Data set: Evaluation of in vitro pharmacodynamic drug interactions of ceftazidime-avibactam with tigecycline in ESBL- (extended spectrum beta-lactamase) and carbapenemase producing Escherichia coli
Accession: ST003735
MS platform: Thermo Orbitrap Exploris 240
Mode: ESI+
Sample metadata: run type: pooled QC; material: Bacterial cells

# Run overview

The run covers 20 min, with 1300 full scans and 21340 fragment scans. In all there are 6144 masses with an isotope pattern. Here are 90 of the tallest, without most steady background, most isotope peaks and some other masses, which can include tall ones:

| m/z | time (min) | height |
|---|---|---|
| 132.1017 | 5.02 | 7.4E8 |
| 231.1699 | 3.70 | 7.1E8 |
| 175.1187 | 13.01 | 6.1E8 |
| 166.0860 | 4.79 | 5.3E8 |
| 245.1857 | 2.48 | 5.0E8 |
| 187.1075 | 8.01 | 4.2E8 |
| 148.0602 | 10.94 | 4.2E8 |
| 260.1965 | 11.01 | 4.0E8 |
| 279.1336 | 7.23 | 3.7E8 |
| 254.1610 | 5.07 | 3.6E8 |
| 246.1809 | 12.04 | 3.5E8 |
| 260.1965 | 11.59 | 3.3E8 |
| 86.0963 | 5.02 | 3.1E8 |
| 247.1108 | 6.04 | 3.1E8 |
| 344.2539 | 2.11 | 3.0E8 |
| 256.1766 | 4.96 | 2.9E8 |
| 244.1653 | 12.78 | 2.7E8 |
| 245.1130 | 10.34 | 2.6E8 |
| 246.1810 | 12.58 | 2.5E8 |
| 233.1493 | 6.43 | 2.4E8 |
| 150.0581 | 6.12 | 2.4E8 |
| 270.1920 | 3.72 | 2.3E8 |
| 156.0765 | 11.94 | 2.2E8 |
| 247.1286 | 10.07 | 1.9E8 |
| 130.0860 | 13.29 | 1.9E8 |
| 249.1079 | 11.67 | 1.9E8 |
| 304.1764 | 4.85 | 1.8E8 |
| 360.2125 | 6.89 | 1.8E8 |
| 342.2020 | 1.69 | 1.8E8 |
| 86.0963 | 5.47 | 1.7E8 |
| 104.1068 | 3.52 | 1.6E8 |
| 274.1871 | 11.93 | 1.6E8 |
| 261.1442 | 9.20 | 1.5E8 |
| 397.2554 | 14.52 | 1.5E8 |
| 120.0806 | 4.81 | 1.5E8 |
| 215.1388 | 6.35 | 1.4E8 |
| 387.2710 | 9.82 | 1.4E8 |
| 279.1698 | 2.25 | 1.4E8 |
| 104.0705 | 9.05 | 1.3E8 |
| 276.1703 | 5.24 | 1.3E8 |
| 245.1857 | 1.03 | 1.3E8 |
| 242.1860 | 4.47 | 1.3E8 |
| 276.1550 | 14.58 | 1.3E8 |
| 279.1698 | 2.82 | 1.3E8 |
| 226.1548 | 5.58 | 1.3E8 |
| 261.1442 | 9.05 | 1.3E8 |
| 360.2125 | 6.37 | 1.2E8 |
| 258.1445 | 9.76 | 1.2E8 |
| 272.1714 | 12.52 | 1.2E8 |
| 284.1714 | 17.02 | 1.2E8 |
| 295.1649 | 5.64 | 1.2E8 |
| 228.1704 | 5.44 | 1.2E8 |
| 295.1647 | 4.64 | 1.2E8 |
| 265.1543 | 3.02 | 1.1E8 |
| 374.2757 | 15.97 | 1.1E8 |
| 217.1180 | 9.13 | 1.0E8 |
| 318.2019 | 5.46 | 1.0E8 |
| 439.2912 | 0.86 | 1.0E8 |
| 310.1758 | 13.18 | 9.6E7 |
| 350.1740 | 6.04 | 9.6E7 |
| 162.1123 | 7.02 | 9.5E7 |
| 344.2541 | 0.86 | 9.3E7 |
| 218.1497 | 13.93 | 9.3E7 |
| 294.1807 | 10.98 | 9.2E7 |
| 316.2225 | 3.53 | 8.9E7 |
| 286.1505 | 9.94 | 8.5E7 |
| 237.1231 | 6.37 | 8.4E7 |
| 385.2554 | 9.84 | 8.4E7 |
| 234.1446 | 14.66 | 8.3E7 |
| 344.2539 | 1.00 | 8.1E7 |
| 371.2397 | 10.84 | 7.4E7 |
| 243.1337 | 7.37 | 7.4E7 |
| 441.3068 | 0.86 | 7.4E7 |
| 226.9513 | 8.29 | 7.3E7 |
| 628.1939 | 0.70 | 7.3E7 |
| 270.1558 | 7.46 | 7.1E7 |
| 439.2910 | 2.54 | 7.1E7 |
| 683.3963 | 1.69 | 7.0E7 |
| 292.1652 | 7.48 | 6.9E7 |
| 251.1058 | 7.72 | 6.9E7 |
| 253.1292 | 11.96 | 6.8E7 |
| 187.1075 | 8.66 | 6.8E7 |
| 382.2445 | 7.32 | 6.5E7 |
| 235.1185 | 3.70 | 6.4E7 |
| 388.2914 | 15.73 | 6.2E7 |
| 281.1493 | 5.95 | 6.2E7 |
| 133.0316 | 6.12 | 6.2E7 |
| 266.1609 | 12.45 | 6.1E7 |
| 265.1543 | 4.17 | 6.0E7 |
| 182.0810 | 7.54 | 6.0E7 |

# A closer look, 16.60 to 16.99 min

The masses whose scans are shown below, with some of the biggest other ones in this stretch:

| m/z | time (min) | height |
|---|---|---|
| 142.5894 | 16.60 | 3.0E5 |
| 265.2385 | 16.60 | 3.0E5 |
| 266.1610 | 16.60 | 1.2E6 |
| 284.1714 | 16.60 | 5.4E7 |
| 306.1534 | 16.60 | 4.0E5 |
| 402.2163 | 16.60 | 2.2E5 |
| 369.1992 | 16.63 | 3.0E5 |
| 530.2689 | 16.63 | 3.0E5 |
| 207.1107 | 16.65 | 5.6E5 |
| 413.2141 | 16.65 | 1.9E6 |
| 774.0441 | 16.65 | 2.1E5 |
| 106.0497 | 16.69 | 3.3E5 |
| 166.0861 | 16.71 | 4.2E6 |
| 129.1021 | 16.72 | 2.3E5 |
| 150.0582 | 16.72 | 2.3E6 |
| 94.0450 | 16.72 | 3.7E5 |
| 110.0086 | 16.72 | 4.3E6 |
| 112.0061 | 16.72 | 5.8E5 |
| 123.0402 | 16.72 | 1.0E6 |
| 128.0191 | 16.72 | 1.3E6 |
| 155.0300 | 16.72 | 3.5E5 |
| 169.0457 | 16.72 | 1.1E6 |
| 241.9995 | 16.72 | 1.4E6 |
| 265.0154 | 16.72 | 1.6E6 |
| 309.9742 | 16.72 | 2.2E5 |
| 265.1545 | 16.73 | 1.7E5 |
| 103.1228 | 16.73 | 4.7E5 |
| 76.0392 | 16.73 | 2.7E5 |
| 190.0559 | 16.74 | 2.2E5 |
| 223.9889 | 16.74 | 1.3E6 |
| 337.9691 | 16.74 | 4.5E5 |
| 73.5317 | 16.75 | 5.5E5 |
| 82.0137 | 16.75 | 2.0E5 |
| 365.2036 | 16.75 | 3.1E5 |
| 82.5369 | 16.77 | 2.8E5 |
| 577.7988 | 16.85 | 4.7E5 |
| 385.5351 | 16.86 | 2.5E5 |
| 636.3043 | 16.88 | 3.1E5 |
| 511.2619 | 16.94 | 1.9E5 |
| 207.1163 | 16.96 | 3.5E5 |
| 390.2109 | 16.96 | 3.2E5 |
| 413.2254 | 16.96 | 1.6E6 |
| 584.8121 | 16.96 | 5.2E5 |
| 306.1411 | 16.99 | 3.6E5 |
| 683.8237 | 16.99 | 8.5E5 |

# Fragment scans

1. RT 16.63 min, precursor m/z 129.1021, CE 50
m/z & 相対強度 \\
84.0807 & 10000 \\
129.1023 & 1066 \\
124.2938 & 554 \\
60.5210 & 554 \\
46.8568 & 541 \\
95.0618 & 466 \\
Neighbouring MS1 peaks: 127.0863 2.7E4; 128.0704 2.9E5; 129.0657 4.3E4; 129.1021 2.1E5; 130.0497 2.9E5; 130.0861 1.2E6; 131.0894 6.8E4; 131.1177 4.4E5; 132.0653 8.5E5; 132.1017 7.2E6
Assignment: Likely formula C6H12N2O ([M+H]+, ion C6H13N2O+). Likely class: Carboxylic acids and derivatives. This scan alone may not settle the call.
Structure candidates for C6H12N2O [M+H]+, most likely first: NC1CCCCNC1=O (29%); something else (71%)
Peak assignments: 84.0807 = C5H10N+; 129.1023 = C6H13N2O+ (precursor)

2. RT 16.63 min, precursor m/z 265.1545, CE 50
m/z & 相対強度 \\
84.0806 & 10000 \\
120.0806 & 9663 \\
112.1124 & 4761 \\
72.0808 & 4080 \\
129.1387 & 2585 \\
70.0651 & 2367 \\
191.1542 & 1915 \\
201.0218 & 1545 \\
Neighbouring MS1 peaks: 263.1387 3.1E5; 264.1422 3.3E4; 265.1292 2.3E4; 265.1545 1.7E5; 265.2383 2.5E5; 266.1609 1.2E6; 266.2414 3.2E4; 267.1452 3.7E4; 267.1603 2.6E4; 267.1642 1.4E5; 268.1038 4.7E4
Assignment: Likely formula C14H20N2O3 ([M+H]+, ion C14H21N2O3+). The spectrum may be mixed.
Peak assignments: 70.0651 = C4H8N+; 72.0808 = C4H10N+; 84.0806 = C5H10N+; 112.1124 = C7H14N+; 120.0806 = C8H10N+; 129.1387 = C7H17N2+; 191.1542 = C12H19N2+

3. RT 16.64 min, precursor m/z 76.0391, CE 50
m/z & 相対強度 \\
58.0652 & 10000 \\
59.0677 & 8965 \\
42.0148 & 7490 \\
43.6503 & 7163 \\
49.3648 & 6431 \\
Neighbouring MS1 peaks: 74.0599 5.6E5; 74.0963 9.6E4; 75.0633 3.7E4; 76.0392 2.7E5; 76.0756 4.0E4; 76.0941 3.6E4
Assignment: Ion formula probably C2H6NO2+. Some main peaks are unassigned, so the spectrum may be mixed.

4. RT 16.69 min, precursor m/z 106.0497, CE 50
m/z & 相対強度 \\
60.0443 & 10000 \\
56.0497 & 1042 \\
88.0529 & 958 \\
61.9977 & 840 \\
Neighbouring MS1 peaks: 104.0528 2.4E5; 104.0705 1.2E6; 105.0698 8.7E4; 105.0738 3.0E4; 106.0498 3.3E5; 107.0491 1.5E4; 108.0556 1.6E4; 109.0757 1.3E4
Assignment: Likely formula C3H7NO3 ([M+H]+, ion C3H8NO3+). Likely class: Carboxylic acids and derivatives.
Structure candidates for C3H7NO3 [M+H]+, most likely first: SERINE, NC(CO)C(=O)O (43%); something else (57%)
Peak assignments: 60.0443 = C2H6NO+

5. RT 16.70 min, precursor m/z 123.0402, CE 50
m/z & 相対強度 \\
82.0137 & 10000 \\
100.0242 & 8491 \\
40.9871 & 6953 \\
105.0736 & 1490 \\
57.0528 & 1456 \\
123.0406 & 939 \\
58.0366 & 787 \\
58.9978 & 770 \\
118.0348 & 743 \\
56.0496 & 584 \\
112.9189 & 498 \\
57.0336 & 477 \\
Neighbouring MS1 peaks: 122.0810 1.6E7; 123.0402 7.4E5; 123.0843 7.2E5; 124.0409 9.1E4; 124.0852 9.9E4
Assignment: Probably not a sample metabolite as such: magnesium adduct ion, MgC4H7N2O+. The spectrum may be mixed.

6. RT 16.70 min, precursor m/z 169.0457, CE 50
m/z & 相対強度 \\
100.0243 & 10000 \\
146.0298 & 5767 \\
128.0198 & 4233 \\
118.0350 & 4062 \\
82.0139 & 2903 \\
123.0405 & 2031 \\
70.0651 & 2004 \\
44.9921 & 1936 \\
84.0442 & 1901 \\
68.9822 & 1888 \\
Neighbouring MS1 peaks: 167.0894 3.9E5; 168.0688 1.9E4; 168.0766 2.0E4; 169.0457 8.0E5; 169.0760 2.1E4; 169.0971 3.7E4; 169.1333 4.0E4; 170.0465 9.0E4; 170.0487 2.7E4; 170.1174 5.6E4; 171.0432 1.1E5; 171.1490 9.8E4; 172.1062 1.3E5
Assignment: Probably not a sample metabolite as such: magnesium adduct ion, MgC5H9N2O3+.

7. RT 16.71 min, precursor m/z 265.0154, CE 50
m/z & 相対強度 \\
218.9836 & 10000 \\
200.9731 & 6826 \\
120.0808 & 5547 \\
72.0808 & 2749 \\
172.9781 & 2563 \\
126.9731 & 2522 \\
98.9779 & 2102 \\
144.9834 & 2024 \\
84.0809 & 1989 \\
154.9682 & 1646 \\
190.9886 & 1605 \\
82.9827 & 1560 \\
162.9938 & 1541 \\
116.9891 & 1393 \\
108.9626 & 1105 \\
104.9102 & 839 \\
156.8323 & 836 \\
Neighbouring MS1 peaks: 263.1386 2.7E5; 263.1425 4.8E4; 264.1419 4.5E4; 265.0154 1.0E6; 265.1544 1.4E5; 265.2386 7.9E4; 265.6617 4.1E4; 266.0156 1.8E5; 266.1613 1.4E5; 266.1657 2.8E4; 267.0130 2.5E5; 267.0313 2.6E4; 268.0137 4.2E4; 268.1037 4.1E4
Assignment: Reads as inorganic or metal-containing ion.

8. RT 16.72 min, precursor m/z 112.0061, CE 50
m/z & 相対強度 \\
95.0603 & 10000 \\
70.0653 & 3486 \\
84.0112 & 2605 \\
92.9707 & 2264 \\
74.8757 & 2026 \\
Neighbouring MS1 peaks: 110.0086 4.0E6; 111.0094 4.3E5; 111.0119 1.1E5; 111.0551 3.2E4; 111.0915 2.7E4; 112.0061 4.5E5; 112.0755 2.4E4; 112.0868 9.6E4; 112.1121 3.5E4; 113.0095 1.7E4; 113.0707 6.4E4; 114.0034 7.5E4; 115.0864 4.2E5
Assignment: Ion formula probably CH6NO3S+. Some main peaks are unassigned, so the spectrum may be mixed.

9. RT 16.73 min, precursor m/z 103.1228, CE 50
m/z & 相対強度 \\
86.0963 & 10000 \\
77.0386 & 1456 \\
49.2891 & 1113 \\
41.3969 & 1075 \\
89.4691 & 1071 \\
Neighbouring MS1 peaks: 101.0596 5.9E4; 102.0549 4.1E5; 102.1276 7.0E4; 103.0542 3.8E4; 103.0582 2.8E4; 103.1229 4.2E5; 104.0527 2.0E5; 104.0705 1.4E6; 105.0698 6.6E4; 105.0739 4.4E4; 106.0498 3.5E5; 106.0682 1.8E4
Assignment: [M+H]+ of C5H14N2, probably Cadaverine, NCCCCCN. Likely class: Organonitrogen compounds.
Structure candidates for C5H14N2 [M+H]+, most likely first: Cadaverine, NCCCCCN (86%); something else (14%)
Peak assignments: 86.0963 = C5H12N+

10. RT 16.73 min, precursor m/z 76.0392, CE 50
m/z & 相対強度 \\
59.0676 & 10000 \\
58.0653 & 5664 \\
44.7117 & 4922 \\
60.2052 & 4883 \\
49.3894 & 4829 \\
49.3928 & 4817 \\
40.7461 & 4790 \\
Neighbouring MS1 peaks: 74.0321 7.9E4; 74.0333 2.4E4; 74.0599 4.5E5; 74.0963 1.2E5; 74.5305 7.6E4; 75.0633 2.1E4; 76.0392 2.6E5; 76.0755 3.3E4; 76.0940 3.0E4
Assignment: Ion formula probably C2H6NO2+. Some main peaks are unassigned, so the spectrum may be mixed.

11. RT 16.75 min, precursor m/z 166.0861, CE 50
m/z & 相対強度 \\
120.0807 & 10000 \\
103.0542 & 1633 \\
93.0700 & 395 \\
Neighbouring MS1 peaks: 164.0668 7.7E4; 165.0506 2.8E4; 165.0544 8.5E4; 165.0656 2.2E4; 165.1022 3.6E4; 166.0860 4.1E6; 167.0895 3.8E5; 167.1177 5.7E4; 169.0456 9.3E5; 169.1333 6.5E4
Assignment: Level 2: Phenylalanine | C9H11NO2 | [M+H]+ | NC(Cc1ccccc1)C(=O)O. Class: Organic acids and derivatives / Carboxylic acids and derivatives.
Peak assignments: 93.0700 = C7H9+; 103.0542 = C8H7+; 120.0807 = C8H10N+

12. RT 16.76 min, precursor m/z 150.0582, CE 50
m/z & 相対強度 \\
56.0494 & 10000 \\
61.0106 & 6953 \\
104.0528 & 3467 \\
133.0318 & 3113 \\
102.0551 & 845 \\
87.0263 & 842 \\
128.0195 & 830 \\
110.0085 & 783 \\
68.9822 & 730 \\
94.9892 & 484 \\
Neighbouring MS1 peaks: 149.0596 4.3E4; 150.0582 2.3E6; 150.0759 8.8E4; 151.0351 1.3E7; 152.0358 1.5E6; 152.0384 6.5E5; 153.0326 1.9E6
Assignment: Level 2: Methionine | C5H11NO2S | [M+H]+ | C(N)(CCSC)C(=O)O. Compound class: Organic acids and derivatives > Carboxylic acids and derivatives.
Peak assignments: 56.0494 = C3H6N+; 61.0106 = C2H5S+; 102.0551 = C4H8NO2+; 104.0528 = C4H10NS+; 133.0318 = C5H9O2S+

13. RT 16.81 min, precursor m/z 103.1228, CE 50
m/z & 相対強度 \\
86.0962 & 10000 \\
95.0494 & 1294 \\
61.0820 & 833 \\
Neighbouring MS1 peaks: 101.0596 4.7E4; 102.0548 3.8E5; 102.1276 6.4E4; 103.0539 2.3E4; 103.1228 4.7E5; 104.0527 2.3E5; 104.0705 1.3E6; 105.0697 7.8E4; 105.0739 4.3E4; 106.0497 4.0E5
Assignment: Likely formula C5H14N2 ([M+H]+, ion C5H15N2+). Likely class: Organonitrogen compounds.
Peak assignments: 86.0962 = C5H12N+

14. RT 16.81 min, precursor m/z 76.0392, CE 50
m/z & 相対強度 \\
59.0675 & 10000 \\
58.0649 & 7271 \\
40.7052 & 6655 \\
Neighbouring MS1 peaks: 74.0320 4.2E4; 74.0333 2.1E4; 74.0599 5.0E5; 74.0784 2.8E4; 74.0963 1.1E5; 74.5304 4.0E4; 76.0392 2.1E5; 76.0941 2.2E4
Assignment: Ion formula probably C2H6NO2+. Some main peaks are unassigned, so the spectrum may be mixed.

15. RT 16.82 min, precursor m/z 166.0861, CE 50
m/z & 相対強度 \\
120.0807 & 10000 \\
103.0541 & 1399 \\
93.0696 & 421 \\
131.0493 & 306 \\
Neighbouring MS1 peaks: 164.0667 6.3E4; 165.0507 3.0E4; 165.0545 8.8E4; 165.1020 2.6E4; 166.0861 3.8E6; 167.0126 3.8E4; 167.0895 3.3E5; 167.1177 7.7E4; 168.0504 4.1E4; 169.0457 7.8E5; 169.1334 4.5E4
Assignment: [M+H]+, C9H11NO2, NC(Cc1ccccc1)C(=O)O, Phenylalanine [level 2] Isomers are not excluded. Class: Carboxylic acids and derivatives.
Peak assignments: 93.0696 = C7H9+; 103.0541 = C8H7+; 120.0807 = C8H10N+; 131.0493 = C9H7O+

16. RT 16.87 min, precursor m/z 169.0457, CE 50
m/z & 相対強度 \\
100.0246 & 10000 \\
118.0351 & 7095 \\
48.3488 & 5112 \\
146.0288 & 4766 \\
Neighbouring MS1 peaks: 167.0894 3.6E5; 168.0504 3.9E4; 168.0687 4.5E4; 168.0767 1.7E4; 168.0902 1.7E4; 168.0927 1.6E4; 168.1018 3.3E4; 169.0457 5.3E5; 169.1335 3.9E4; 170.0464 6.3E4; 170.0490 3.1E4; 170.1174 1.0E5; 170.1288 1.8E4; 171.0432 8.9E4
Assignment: Probably not a sample metabolite as such: magnesium adduct ion, MgC5H9N2O3+.

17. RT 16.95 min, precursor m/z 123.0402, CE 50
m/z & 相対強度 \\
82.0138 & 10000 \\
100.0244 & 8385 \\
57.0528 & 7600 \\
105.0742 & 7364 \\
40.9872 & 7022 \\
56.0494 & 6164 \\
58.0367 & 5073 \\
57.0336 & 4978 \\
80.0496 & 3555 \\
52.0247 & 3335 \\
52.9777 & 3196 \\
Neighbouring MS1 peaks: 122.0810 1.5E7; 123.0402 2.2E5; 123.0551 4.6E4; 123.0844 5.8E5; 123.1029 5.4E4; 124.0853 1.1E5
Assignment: Probably not a sample metabolite as such: magnesium adduct ion, MgC4H7N2O+. The spectrum may be mixed.

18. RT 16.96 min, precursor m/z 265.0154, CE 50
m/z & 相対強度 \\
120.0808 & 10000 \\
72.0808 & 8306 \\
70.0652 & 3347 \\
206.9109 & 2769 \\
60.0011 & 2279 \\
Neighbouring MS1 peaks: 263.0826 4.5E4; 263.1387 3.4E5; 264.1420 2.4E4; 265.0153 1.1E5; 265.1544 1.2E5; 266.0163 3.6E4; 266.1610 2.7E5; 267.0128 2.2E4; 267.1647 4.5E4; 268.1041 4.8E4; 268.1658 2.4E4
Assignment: Reads as inorganic or metal-containing ion. This scan alone may not settle the call. The spectrum may be mixed.

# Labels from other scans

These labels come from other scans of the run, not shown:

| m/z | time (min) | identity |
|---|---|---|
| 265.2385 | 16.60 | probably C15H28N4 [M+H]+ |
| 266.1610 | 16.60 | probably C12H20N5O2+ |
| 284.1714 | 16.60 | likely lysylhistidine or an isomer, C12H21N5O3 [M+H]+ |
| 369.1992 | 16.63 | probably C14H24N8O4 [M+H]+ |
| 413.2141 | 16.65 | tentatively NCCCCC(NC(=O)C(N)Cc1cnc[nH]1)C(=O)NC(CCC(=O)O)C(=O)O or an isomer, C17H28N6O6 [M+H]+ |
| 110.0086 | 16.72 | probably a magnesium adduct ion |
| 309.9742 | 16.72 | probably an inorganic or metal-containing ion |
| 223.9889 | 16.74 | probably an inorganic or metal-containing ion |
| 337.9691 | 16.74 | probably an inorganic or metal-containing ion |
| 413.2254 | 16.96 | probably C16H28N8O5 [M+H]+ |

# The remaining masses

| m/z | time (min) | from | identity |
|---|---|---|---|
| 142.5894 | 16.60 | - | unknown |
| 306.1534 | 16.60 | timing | probably [M+Na]+ of the molecule that gives 284.1714 (likely lysylhistidine or an isomer) |
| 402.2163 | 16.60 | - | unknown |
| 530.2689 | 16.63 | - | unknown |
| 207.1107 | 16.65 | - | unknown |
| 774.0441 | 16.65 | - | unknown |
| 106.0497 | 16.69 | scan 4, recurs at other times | probably C3H7NO3 [M+H]+ (perhaps background, or a peak's tail) |
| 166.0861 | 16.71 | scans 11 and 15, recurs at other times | putatively Phenylalanine, C9H11NO2 [M+H]+ (perhaps background, or a peak's tail) |
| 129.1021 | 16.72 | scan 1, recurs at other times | probably C6H12N2O [M+H]+ (perhaps background, or a peak's tail) |
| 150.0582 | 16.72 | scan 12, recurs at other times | putatively Methionine, C5H11NO2S [M+H]+ (perhaps background, or a peak's tail) |
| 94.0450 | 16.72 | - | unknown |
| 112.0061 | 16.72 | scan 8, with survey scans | probably an isotope peak of 110.0086, and not the ion that its scan alone suggests |
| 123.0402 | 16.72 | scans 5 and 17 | probably a magnesium adduct ion |
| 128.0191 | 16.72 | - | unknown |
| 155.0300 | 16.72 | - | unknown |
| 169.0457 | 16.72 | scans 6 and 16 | probably a magnesium adduct ion |
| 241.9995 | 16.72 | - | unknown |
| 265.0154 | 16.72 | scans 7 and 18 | probably an inorganic or metal-containing ion |
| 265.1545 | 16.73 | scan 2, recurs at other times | probably C14H20N2O3 [M+H]+ (the spectrum may be mixed) (perhaps background, or a peak's tail) |
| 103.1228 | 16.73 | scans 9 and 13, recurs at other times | likely Cadaverine, C5H14N2 [M+H]+ (perhaps background, or a peak's tail) |
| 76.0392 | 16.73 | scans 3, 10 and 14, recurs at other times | tentatively C2H6NO2+ (the spectrum may be mixed) (perhaps background, or a peak's tail) |
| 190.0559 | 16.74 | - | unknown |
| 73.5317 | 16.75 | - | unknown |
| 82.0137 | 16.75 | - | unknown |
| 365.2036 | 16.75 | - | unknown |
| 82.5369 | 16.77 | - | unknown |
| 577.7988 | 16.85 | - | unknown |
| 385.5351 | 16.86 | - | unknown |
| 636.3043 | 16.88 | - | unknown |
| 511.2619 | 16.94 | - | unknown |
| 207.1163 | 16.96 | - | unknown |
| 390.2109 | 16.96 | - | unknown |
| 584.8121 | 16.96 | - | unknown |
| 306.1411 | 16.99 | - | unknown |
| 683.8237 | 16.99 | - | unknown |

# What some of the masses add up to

- At 16.60 min, 2 masses probably come from one molecule, likely lysylhistidine or an isomer (C12H21N5O3): 284.1714 [M+H]+ and 306.1534 [M+Na]+.